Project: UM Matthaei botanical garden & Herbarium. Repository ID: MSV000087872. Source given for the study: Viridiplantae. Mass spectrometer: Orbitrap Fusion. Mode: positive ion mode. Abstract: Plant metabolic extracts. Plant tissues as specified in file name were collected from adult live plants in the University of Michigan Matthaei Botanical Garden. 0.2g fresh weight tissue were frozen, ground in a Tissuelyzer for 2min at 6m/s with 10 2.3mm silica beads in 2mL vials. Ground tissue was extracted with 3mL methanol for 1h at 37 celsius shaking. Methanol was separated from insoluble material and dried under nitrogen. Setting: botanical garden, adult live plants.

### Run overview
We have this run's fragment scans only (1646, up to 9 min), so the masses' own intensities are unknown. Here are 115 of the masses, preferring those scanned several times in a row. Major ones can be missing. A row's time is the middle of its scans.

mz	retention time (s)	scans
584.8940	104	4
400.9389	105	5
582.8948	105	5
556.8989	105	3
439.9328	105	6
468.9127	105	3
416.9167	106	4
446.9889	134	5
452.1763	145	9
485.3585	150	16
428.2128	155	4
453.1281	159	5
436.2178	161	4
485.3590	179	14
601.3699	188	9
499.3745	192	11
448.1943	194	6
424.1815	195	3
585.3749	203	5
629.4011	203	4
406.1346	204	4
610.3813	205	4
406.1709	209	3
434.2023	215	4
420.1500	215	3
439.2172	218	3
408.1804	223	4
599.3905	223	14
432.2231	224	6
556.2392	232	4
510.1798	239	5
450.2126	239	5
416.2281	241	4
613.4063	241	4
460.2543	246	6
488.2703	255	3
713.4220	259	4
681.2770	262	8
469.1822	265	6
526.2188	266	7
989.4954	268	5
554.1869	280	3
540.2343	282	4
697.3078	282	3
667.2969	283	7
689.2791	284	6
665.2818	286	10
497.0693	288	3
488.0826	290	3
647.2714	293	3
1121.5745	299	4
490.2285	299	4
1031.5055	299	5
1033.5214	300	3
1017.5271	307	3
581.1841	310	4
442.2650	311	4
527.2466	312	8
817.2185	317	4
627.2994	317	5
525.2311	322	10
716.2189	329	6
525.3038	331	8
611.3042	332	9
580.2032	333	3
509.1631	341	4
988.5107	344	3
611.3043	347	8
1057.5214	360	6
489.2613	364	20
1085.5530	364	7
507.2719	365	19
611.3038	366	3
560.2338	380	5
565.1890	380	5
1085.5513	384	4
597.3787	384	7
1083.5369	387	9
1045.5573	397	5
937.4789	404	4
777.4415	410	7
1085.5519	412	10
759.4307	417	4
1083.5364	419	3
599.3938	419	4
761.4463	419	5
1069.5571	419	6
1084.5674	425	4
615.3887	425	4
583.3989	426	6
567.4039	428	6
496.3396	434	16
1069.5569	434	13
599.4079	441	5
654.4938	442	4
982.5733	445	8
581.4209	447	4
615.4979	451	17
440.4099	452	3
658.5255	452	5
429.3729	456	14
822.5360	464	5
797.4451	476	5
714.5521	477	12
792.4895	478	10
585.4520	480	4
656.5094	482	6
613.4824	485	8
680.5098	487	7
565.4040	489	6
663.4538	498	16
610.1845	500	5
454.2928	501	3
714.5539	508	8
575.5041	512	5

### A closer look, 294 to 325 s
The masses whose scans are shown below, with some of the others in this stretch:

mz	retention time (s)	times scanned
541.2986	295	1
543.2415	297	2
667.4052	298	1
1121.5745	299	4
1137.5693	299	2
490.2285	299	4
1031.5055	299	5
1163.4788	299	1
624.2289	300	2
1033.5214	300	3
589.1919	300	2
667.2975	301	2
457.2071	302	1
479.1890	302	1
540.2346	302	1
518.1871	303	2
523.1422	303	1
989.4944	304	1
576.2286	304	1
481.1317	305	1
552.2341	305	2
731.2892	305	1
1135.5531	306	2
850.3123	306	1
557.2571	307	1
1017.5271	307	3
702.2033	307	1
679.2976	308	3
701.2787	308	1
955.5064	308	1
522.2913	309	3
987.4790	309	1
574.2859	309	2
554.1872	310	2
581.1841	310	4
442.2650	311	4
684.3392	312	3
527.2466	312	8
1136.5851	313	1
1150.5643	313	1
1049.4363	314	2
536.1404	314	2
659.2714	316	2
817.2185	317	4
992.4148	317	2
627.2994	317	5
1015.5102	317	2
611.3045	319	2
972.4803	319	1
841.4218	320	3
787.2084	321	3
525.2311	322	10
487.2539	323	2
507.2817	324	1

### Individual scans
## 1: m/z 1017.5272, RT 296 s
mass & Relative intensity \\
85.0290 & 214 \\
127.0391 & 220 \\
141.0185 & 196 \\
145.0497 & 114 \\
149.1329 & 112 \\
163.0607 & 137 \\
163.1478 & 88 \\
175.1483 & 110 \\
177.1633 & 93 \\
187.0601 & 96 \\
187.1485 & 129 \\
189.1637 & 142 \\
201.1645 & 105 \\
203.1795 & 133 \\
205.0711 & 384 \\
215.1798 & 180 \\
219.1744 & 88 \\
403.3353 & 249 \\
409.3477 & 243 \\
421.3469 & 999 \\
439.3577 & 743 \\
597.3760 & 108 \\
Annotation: C50H81O21+; most likely C50H80O21 as [M+H]+. No structure assigned.
Peaks: 85.0290: C4H5O2+; 127.0391: C6H7O3+; 141.0185: C6H5O4+; 145.0497: C6H9O4+; 149.1329: C11H17+; 163.0607: C6H11O5+; 163.1478: C12H19+; 175.1483: C13H19+; 177.1633: C13H21+; 187.0601: C8H11O5+; 187.1485: C14H19+; 189.1637: C14H21+; 201.1645: C15H21+; 203.1795: C15H23+; 205.0711: C8H13O6+; 215.1798: C16H23+; 219.1744: C15H23O+; 403.3353: C30H43+; 409.3477: C29H45O+; 421.3469: C30H45O+; 439.3577: C30H47O2+

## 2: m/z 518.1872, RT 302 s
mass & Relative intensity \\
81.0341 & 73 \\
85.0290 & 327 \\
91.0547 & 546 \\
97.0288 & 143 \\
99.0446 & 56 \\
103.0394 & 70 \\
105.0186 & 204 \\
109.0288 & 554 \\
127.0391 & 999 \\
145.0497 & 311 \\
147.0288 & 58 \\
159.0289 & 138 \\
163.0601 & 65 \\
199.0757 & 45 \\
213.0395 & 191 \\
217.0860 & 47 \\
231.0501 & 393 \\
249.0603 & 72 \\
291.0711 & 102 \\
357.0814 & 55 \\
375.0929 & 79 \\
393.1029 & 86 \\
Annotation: C22H32NO13+; most likely C22H28O13 as [M+NH4]+. No structure assigned.
Peaks: 81.0341: C5H5O+; 85.0290: C4H5O2+; 91.0547: C7H7+; 97.0288: C5H5O2+; 99.0446: C5H7O2+; 103.0394: C4H7O3+; 105.0186: C3H5O4+; 109.0288: C6H5O2+; 127.0391: C6H7O3+; 145.0497: C6H9O4+; 147.0288: C5H7O5+; 159.0289: C6H7O5+; 163.0601: C6H11O5+; 199.0757: C13H11O2+; 213.0395: C9H9O6+; 217.0860: C13H13O3+; 231.0501: C9H11O7+; 249.0603: C9H13O8+; 291.0711: C11H15O9+; 357.0814: C15H17O10+; 375.0929: C15H19O11+; 393.1029: C15H21O12+

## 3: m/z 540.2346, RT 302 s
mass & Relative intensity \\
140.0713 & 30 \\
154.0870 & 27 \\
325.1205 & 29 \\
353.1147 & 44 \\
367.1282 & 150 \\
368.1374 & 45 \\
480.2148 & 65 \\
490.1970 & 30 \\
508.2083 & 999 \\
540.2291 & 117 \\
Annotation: Composition C28H34N3O8+; not identified further.
Peaks: 353.1147: C19H17N2O5+; 367.1282: C20H19N2O5+; 508.2083: C27H30N3O7+ (loss of CH4O); 540.2291: precursor

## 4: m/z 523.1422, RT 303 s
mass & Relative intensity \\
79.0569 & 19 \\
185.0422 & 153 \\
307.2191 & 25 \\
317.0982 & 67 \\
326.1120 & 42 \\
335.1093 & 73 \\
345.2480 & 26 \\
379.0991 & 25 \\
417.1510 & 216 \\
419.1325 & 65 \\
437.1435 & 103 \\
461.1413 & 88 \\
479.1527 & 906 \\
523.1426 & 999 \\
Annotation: Appears at about the same time as scan 2, and together they fit one molecule, C22H28O13, as [M+NH4]+ there and [M+Na]+ here. So this ion is probably C22H28NaO13+.
Peaks: 185.0422: C6H10NaO5+; 335.1093: C15H20NaO7+; 417.1510: C20H26NaO8+; 419.1325: C19H24NaO9+; 437.1435: C19H26NaO10+ (loss of C3H2O3); 461.1413: C21H26NaO10+ (loss of CH2O3); 479.1527: C21H28NaO11+ (loss of CO2); 523.1426: precursor

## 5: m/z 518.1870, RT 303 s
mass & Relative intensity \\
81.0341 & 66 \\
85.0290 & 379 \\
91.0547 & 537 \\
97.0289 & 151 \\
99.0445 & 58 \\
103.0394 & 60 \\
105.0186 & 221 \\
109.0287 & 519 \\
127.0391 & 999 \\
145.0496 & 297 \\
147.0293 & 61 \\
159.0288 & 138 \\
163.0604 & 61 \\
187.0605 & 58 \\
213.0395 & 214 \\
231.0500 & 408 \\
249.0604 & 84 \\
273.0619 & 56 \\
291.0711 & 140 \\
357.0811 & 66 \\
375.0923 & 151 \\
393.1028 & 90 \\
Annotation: C22H32NO13+; most likely C22H28O13 as [M+NH4]+. No structure assigned.
Peaks: 81.0341: C5H5O+; 85.0290: C4H5O2+; 91.0547: C7H7+; 97.0289: C5H5O2+; 99.0445: C5H7O2+; 103.0394: C4H7O3+; 105.0186: C3H5O4+; 109.0287: C6H5O2+; 127.0391: C6H7O3+; 145.0496: C6H9O4+; 147.0293: C5H7O5+; 159.0288: C6H7O5+; 163.0604: C6H11O5+; 187.0605: C8H11O5+; 213.0395: C9H9O6+; 231.0500: C9H11O7+; 249.0604: C9H13O8+; 273.0619: C11H13O8+; 291.0711: C11H15O9+; 357.0811: C15H17O10+; 375.0923: C15H19O11+; 393.1028: C15H21O12+

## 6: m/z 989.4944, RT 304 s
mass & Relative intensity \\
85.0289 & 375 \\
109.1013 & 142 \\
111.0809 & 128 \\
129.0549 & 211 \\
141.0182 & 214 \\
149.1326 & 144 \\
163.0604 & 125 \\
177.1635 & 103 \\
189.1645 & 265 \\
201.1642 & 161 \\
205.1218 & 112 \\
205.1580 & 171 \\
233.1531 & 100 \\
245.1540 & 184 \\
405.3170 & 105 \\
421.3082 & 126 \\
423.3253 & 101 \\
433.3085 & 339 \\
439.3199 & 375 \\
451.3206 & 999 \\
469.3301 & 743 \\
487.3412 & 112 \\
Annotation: C48H77O21+; most likely C48H76O21 as [M+H]+. No structure assigned. Class: Prenol lipids.
Peaks: 85.0289: C4H5O2+; 109.1013: C8H13+; 111.0809: C7H11O+; 129.0549: C6H9O3+; 141.0182: C6H5O4+; 149.1326: C11H17+; 163.0604: C6H11O5+; 177.1635: C13H21+; 189.1645: C14H21+; 201.1642: C15H21+; 205.1218: C13H17O2+; 233.1531: C15H21O2+; 245.1540: C16H21O2+; 405.3170: C29H41O+; 423.3253: C29H43O2+; 439.3199: C29H43O3+; 451.3206: C30H43O3+; 469.3301: C30H45O4+; 487.3412: C30H47O5+

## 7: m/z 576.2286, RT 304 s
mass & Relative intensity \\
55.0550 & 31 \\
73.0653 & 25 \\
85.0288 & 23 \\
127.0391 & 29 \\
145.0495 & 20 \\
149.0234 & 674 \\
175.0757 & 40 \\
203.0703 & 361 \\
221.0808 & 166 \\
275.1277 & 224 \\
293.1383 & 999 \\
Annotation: C25H38NO14+; most likely C25H34O14 as [M+NH4]+. No structure assigned.
Peaks: 149.0234: C8H5O3+; 175.0757: C11H11O2+; 203.0703: C12H11O3+; 221.0808: C12H13O4+; 275.1277: C16H19O4+; 293.1383: C16H21O5+

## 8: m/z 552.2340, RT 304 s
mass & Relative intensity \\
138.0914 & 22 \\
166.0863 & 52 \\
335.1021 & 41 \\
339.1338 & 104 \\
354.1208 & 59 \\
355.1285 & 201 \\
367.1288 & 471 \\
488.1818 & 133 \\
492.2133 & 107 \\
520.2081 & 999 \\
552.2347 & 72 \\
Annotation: C29H34N3O8+; most likely C29H33N3O8 as [M+H]+. No structure assigned.
Peaks: 166.0863: C9H12NO2+; 335.1021: C19H15N2O4+; 339.1338: C19H19N2O4+; 355.1285: C19H19N2O5+; 367.1288: C20H19N2O5+; 488.1818: C27H26N3O6+; 492.2133: C27H30N3O6+ (loss of C2H4O2); 520.2081: C28H30N3O7+ (loss of CH4O); 552.2347: precursor

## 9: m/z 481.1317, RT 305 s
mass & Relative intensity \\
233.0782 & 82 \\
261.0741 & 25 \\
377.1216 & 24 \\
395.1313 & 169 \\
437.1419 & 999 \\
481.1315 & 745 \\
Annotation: Tentative composition C20H26NaO12+.
Peaks: 233.0782: C11H14NaO4+; 395.1313: C17H24NaO9+ (loss of C3H2O3); 437.1419: C19H26NaO10+ (loss of CO2); 481.1315: precursor

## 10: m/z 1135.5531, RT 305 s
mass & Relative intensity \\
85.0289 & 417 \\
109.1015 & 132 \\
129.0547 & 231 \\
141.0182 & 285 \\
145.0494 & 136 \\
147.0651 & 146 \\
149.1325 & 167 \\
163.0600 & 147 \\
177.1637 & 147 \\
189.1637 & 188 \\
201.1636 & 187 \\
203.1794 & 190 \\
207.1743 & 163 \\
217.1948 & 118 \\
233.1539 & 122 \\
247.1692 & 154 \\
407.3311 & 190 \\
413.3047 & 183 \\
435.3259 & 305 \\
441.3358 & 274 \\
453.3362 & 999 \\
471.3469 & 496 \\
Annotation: [M+H]+ of C54H86O25; a weak lead is CC1OC(OC2C(O)C(CO)OC(OC3C(O)C(OC4C(O)CC5(C)C(CCC6(C)C5CC=C5C7CC(C)(C)CCC7(C(=O)OC7OC(CO)C(O)C(O)C7O)CCC56C)C4(C)CO)OC(C(=O)O)C3O)C2O)C(O)C(O)C1O or something close to it.
Peaks: 85.0289: C4H5O2+; 109.1015: C8H13+; 129.0547: C6H9O3+; 141.0182: C6H5O4+; 145.0494: C6H9O4+; 147.0651: C6H11O4+; 149.1325: C11H17+; 163.0600: C6H11O5+; 177.1637: C13H21+; 189.1637: C14H21+; 201.1636: C15H21+; 203.1794: C15H23+; 207.1743: C14H23O+; 217.1948: C16H25+; 233.1539: C15H21O2+; 247.1692: C16H23O2+; 407.3311: C29H43O+; 413.3047: C27H41O3+; 435.3259: C30H43O2+; 441.3358: C29H45O3+; 453.3362: C30H45O3+; 471.3469: C30H47O4+

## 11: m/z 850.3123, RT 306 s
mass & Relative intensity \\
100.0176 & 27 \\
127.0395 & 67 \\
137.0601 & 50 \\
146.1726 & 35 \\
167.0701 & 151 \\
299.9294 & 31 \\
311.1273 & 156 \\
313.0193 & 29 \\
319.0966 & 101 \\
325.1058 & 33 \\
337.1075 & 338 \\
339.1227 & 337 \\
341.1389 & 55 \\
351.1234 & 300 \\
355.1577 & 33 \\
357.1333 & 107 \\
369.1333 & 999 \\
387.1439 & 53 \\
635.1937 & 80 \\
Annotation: C40H52NO19+; most likely C40H48O19 as [M+NH4]+. No structure assigned.
Peaks: 127.0395: C6H7O3+; 137.0601: C8H9O2+; 167.0701: C9H11O3+; 311.1273: C19H19O4+; 319.0966: C20H15O4+; 337.1075: C20H17O5+; 339.1227: C20H19O5+; 341.1389: C20H21O5+; 351.1234: C21H19O5+; 357.1333: C20H21O6+; 369.1333: C21H21O6+; 387.1439: C21H23O7+

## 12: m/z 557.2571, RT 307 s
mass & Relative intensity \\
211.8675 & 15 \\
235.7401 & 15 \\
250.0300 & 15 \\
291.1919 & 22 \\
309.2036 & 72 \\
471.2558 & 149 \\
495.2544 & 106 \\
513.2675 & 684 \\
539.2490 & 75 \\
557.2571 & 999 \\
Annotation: C25H42NaO12+; most likely C25H42O12 as [M+Na]+. No structure assigned.
Peaks: 309.2036: C16H30NaO4+; 471.2558: C22H40NaO9+ (loss of C3H2O3); 513.2675: C24H42NaO10+ (loss of CO2); 539.2490: C25H40NaO11+ (loss of H2O); 557.2571: precursor

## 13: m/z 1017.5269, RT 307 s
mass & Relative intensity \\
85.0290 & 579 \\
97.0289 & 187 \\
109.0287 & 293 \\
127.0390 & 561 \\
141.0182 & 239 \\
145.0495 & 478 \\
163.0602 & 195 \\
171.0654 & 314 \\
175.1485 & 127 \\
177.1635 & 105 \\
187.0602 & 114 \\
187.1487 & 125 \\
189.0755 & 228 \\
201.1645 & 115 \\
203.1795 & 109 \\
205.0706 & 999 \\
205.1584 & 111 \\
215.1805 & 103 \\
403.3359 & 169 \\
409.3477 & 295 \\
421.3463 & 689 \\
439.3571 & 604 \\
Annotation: Composition C50H81O21+; not identified further.
Peaks: 85.0290: C4H5O2+; 97.0289: C5H5O2+; 109.0287: C6H5O2+; 127.0390: C6H7O3+; 141.0182: C6H5O4+; 145.0495: C6H9O4+; 163.0602: C6H11O5+; 171.0654: C8H11O4+; 175.1485: C13H19+; 177.1635: C13H21+; 187.0602: C8H11O5+; 187.1487: C14H19+; 189.0755: C8H13O5+; 201.1645: C15H21+; 203.1795: C15H23+; 205.0706: C8H13O6+; 205.1584: C14H21O+; 215.1805: C16H23+; 403.3359: C30H43+; 409.3477: C29H45O+; 421.3463: C30H45O+; 439.3571: C30H47O2+

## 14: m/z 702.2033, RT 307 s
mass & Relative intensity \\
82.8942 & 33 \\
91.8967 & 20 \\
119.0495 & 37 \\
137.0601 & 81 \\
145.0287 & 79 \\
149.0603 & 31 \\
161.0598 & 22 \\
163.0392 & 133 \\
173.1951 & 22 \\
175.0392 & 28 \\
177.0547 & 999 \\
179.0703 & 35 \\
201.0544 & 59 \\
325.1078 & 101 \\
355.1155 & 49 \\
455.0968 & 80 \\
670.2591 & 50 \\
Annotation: C33H36NO16+; most likely C33H32O16 as [M+NH4]+. No structure assigned.
Peaks: 137.0601: C8H9O2+; 145.0287: C9H5O2+; 163.0392: C9H7O3+; 177.0547: C10H9O3+; 201.0544: C12H9O3+; 325.1078: C19H17O5+; 455.0968: C23H19O10+

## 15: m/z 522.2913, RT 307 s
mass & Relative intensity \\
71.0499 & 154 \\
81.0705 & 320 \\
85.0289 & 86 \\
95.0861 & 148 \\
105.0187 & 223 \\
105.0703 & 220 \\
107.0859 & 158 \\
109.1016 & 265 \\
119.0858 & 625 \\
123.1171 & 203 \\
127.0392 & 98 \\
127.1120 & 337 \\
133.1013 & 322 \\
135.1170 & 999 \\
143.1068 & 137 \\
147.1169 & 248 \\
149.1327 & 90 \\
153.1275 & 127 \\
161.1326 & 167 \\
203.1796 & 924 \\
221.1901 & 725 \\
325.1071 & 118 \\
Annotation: C24H44NO11+; most likely C24H40O11 as [M+NH4]+. No structure assigned.
Peaks: 71.0499: C4H7O+; 81.0705: C6H9+; 85.0289: C4H5O2+; 95.0861: C7H11+; 105.0187: C3H5O4+; 105.0703: C8H9+; 107.0859: C8H11+; 109.1016: C8H13+; 119.0858: C9H11+; 123.1171: C9H15+; 127.0392: C6H7O3+; 127.1120: C8H15O+; 133.1013: C10H13+; 135.1170: C10H15+; 143.1068: C8H15O2+; 147.1169: C11H15+; 149.1327: C11H17+; 153.1275: C10H17O+; 161.1326: C12H17+; 203.1796: C15H23+; 221.1901: C15H25O+

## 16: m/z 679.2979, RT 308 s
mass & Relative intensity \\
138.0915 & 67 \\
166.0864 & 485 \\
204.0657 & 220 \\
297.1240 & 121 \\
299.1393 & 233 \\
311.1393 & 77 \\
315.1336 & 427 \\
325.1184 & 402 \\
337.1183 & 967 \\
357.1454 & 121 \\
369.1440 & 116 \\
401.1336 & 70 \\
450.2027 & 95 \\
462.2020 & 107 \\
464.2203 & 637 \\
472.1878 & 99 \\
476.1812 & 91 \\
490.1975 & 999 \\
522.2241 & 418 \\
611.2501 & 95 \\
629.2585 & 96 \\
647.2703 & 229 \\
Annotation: [M+H]+ of C35H42N4O10; best candidate, uncertain: Hv-NCC-1, COC(=O)C1C(=O)c2c([nH]c(Cc3[nH]c(C=O)c(C)c3CCO)c2C)C1c1[nH]c(CC2NC(=O)C(C(O)CO)=C2C)c(C)c1CCC(=O)O. Class: Tetrapyrroles and derivatives.
Peaks: 138.0915: C8H12NO+; 166.0864: C9H12NO2+; 204.0657: C11H10NO3+; 297.1240: C17H17N2O3+; 299.1393: C17H19N2O3+; 311.1393: C18H19N2O3+; 315.1336: C17H19N2O4+; 325.1184: C18H17N2O4+; 337.1183: C19H17N2O4+; 357.1454: C19H21N2O5+; 369.1440: C20H21N2O5+; 401.1336: C20H21N2O7+; 450.2027: C25H28N3O5+; 462.2020: C26H28N3O5+; 472.1878: C27H26N3O5+; 476.1812: C26H26N3O6+; 490.1975: C27H28N3O6+; 522.2241: C28H32N3O7+; 611.2501: C34H35N4O7+; 647.2703: C34H39N4O9+ (loss of CH4O)
Structure candidates for C35H42N4O10 [M+H]+, most likely first: Hv-NCC-1, COC(=O)C1C(=O)c2c([nH]c(Cc3[nH]c(C=O)c(C)c3CCO)c2C)C1c1[nH]c(CC2NC(=O)C(C(O)CO)=C2C)c(C)c1CCC(=O)O, p=0.54; other, p=0.46

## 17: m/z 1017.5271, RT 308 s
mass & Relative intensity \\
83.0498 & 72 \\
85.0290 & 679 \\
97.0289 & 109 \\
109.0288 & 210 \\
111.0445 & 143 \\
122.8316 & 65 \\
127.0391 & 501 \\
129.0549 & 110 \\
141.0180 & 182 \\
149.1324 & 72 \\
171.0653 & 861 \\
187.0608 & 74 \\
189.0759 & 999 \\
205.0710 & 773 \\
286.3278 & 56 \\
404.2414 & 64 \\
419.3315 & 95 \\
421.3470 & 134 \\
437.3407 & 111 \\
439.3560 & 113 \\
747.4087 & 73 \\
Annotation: C50H81O21+; most likely C50H80O21 as [M+H]+. No structure assigned. This scan alone may not settle the call.
Peaks: 83.0498: C5H7O+; 85.0290: C4H5O2+; 97.0289: C5H5O2+; 109.0288: C6H5O2+; 111.0445: C6H7O2+; 127.0391: C6H7O3+; 129.0549: C6H9O3+; 141.0180: C6H5O4+; 149.1324: C11H17+; 171.0653: C8H11O4+; 187.0608: C8H11O5+; 189.0759: C8H13O5+; 205.0710: C8H13O6+; 419.3315: C30H43O+; 421.3470: C30H45O+; 437.3407: C30H45O2+; 439.3560: C30H47O2+

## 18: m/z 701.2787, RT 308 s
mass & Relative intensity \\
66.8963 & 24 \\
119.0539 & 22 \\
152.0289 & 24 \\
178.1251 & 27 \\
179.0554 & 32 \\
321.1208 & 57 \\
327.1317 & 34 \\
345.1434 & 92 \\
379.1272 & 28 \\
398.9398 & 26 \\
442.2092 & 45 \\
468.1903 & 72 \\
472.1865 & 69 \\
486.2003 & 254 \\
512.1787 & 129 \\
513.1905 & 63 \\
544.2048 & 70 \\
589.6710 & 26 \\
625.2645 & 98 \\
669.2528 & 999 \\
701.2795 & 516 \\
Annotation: Comes out with scan 16, and together they fit one molecule, C35H42N4O10, as [M+H]+ there and [M+Na]+ here. So this ion is probably C35H42N4NaO10+.
Peaks: 345.1434: C16H22N2NaO5+; 468.1903: C26H27N3NaO4+; 486.2003: C26H29N3NaO5+; 512.1787: C27H27N3NaO6+; 544.2048: C28H31N3NaO7+; 669.2528: C34H38N4NaO9+ (loss of CH4O); 701.2795: precursor
Structure candidates for C35H42N4O10 [M+Na]+, most likely first: Hv-NCC-1, COC(=O)C1C(=O)c2c([nH]c(Cc3[nH]c(C=O)c(C)c3CCO)c2C)C1c1[nH]c(CC2NC(=O)C(C(O)CO)=C2C)c(C)c1CCC(=O)O, p=0.40; other, p=0.60

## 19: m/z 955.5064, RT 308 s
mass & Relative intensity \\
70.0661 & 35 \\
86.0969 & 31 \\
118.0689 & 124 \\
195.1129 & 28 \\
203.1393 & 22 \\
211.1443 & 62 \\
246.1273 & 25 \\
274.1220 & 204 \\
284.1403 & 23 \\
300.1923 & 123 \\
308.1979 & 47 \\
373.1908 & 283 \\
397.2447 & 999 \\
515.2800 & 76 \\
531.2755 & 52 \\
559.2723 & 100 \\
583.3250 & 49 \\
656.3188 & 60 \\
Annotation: Tentative composition C48H76NO18+. What was isolated is the M+1 isotope of that ion.

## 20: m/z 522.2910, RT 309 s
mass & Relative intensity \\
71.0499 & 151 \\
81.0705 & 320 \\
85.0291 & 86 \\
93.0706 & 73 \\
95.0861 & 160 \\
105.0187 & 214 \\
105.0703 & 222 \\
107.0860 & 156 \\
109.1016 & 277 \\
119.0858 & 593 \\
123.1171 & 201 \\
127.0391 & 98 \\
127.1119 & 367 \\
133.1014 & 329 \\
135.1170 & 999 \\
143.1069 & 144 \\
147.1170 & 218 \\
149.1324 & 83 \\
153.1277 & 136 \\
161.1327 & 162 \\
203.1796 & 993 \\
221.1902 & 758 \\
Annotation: C24H44NO11+; most likely C24H40O11 as [M+NH4]+. No structure assigned.
Peaks: 71.0499: C4H7O+; 81.0705: C6H9+; 85.0291: C4H5O2+; 93.0706: C7H9+; 95.0861: C7H11+; 105.0187: C3H5O4+; 105.0703: C8H9+; 107.0860: C8H11+; 109.1016: C8H13+; 119.0858: C9H11+; 123.1171: C9H15+; 127.0391: C6H7O3+; 127.1119: C8H15O+; 133.1014: C10H13+; 135.1170: C10H15+; 143.1069: C8H15O2+; 147.1170: C11H15+; 149.1324: C11H17+; 153.1277: C10H17O+; 161.1327: C12H17+; 203.1796: C15H23+; 221.1902: C15H25O+

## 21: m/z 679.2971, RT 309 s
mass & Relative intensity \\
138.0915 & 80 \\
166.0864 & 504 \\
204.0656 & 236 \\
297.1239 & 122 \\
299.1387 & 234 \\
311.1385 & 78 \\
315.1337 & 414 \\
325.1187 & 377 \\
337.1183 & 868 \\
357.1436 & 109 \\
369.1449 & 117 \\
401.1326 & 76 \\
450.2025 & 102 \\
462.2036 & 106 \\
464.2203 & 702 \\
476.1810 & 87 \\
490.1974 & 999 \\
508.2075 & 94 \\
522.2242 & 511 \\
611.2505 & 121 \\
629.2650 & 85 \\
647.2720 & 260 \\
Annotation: [M+H]+ of C35H42N4O10; best candidate, uncertain: Hv-NCC-1, COC(=O)C1C(=O)c2c([nH]c(Cc3[nH]c(C=O)c(C)c3CCO)c2C)C1c1[nH]c(CC2NC(=O)C(C(O)CO)=C2C)c(C)c1CCC(=O)O. Class: Tetrapyrroles and derivatives.
Peaks: 138.0915: C8H12NO+; 166.0864: C9H12NO2+; 204.0656: C11H10NO3+; 297.1239: C17H17N2O3+; 299.1387: C17H19N2O3+; 311.1385: C18H19N2O3+; 315.1337: C17H19N2O4+; 325.1187: C18H17N2O4+; 337.1183: C19H17N2O4+; 357.1436: C19H21N2O5+; 369.1449: C20H21N2O5+; 450.2025: C25H28N3O5+; 462.2036: C26H28N3O5+; 476.1810: C26H26N3O6+; 490.1974: C27H28N3O6+; 508.2075: C27H30N3O7+; 522.2242: C28H32N3O7+; 611.2505: C34H35N4O7+; 647.2720: C34H39N4O9+ (loss of CH4O)
Structure candidates for C35H42N4O10 [M+H]+, most likely first: Hv-NCC-1, COC(=O)C1C(=O)c2c([nH]c(Cc3[nH]c(C=O)c(C)c3CCO)c2C)C1c1[nH]c(CC2NC(=O)C(C(O)CO)=C2C)c(C)c1CCC(=O)O, p=0.66; other, p=0.34

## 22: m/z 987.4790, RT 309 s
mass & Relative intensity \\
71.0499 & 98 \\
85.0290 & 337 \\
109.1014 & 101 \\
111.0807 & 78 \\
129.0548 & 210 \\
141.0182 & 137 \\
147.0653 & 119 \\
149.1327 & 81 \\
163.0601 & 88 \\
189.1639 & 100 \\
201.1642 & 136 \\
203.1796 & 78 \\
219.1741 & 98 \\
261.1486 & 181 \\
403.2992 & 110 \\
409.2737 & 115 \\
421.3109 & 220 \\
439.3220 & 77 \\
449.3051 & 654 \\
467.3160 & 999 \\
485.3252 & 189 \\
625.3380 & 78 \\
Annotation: C48H75O21+; most likely C48H74O21 as [M+H]+. No structure assigned.
Peaks: 71.0499: C4H7O+; 85.0290: C4H5O2+; 109.1014: C8H13+; 111.0807: C7H11O+; 129.0548: C6H9O3+; 141.0182: C6H5O4+; 147.0653: C6H11O4+; 149.1327: C11H17+; 163.0601: C6H11O5+; 189.1639: C14H21+; 201.1642: C15H21+; 203.1796: C15H23+; 219.1741: C15H23O+; 261.1486: C16H21O3+; 403.2992: C29H39O+; 409.2737: C27H37O3+; 421.3109: C29H41O2+; 439.3220: C29H43O3+; 449.3051: C30H41O3+; 467.3160: C30H43O4+; 485.3252: C30H45O5+; 625.3380: C36H49O9+

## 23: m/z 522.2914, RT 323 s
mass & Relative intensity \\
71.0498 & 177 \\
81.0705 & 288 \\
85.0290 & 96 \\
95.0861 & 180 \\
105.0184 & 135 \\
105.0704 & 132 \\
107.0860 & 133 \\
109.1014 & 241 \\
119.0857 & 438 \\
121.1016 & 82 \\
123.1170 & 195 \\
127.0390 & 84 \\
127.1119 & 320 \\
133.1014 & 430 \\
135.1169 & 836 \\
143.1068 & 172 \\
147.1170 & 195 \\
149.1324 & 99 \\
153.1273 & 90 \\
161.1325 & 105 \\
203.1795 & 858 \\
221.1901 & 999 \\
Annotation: C24H44NO11+; most likely C24H40O11 as [M+NH4]+. No structure assigned.
Peaks: 71.0498: C4H7O+; 81.0705: C6H9+; 85.0290: C4H5O2+; 95.0861: C7H11+; 105.0184: C3H5O4+; 105.0704: C8H9+; 107.0860: C8H11+; 109.1014: C8H13+; 119.0857: C9H11+; 121.1016: C9H13+; 123.1170: C9H15+; 127.0390: C6H7O3+; 127.1119: C8H15O+; 133.1014: C10H13+; 135.1169: C10H15+; 143.1068: C8H15O2+; 147.1170: C11H15+; 149.1324: C11H17+; 153.1273: C10H17O+; 161.1325: C12H17+; 203.1795: C15H23+; 221.1901: C15H25O+

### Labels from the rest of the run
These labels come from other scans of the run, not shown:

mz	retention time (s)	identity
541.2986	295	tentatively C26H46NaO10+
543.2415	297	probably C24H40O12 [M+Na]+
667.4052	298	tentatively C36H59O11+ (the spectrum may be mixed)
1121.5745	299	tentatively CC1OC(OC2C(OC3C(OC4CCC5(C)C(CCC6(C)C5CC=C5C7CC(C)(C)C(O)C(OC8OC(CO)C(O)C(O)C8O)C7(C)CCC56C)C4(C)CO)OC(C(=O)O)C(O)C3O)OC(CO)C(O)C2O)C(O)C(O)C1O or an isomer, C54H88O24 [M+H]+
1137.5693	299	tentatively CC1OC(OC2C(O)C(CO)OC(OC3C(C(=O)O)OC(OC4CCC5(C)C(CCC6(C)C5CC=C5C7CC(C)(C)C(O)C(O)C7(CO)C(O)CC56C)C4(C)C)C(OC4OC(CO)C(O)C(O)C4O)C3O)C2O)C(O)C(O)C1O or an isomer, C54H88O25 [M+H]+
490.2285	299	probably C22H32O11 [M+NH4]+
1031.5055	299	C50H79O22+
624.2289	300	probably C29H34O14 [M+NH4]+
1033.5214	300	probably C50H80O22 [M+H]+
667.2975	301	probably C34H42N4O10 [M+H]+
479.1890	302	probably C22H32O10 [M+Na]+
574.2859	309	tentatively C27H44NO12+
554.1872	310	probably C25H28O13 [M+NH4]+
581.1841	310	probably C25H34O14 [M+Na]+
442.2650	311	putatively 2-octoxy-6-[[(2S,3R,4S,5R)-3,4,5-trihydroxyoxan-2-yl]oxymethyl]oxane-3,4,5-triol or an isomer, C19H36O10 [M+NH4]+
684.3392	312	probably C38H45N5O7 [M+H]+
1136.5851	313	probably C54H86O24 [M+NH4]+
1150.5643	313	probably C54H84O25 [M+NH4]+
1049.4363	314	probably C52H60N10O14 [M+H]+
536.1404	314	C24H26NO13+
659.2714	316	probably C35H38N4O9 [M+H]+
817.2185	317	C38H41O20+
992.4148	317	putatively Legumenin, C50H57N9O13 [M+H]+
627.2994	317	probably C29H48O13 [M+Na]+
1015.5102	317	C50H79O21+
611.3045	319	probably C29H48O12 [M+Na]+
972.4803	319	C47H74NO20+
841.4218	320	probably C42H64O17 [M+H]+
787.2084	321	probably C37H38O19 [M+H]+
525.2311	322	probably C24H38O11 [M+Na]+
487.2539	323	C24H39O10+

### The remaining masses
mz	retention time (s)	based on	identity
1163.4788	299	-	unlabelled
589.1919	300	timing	probably [M+H-H2O]+ of the molecule that gives 624.2289 (C29H34O14)
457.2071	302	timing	probably [M+H]+ of the molecule that gives 479.1890 (C22H32O10)
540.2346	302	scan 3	C28H34N3O8+
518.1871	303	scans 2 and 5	probably C22H28O13 [M+NH4]+
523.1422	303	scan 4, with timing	probably [M+Na]+ of the molecule that gives 518.1871 (C22H28O13)
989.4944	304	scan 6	probably C48H76O21 [M+H]+
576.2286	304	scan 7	probably C25H34O14 [M+NH4]+
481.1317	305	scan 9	tentatively C20H26NaO12+
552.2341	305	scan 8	probably C29H33N3O8 [M+H]+
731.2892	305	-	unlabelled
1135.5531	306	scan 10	tentatively CC1OC(OC2C(O)C(CO)OC(OC3C(O)C(OC4C(O)CC5(C)C(CCC6(C)C5CC=C5C7CC(C)(C)CCC7(C(=O)OC7OC(CO)C(O)C(O)C7O)CCC56C)C4(C)CO)OC(C(=O)O)C3O)C2O)C(O)C(O)C1O or an isomer, C54H86O25 [M+H]+
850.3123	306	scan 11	probably C40H48O19 [M+NH4]+
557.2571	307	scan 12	probably C25H42O12 [M+Na]+
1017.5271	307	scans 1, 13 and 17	probably C50H80O21 [M+H]+
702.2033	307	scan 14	probably C33H32O16 [M+NH4]+
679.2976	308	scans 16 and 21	tentatively Hv-NCC-1, C35H42N4O10 [M+H]+
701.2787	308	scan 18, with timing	probably [M+Na]+ of the molecule that gives 679.2976 (tentatively Hv-NCC-1)
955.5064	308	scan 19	perhaps an isotope peak of C48H76NO18+
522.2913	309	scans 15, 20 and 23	probably C24H40O11 [M+NH4]+
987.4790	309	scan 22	probably C48H74O21 [M+H]+
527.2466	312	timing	probably [M+Na]+ of the molecule that gives 522.2913 (C24H40O11)
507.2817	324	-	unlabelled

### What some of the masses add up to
- At 300 s, 2 masses probably come from one molecule, C29H34O14: 624.2289 [M+NH4]+ and 589.1919 [M+H-H2O]+.
- At 302 s, 2 masses probably come from one molecule, C22H32O10: 479.1890 [M+Na]+ and 457.2071 [M+H]+.
- At 303 s, 2 masses probably come from one molecule, C22H28O13: 518.1871 [M+NH4]+ and 523.1422 [M+Na]+.
- At 308 s, 2 masses probably come from one molecule, tentatively Hv-NCC-1 (C35H42N4O10): 679.2976 [M+H]+ and 701.2787 [M+Na]+.
- At 309 s, 2 masses probably come from one molecule, C24H40O11: 522.2913 [M+NH4]+ and 527.2466 [M+Na]+.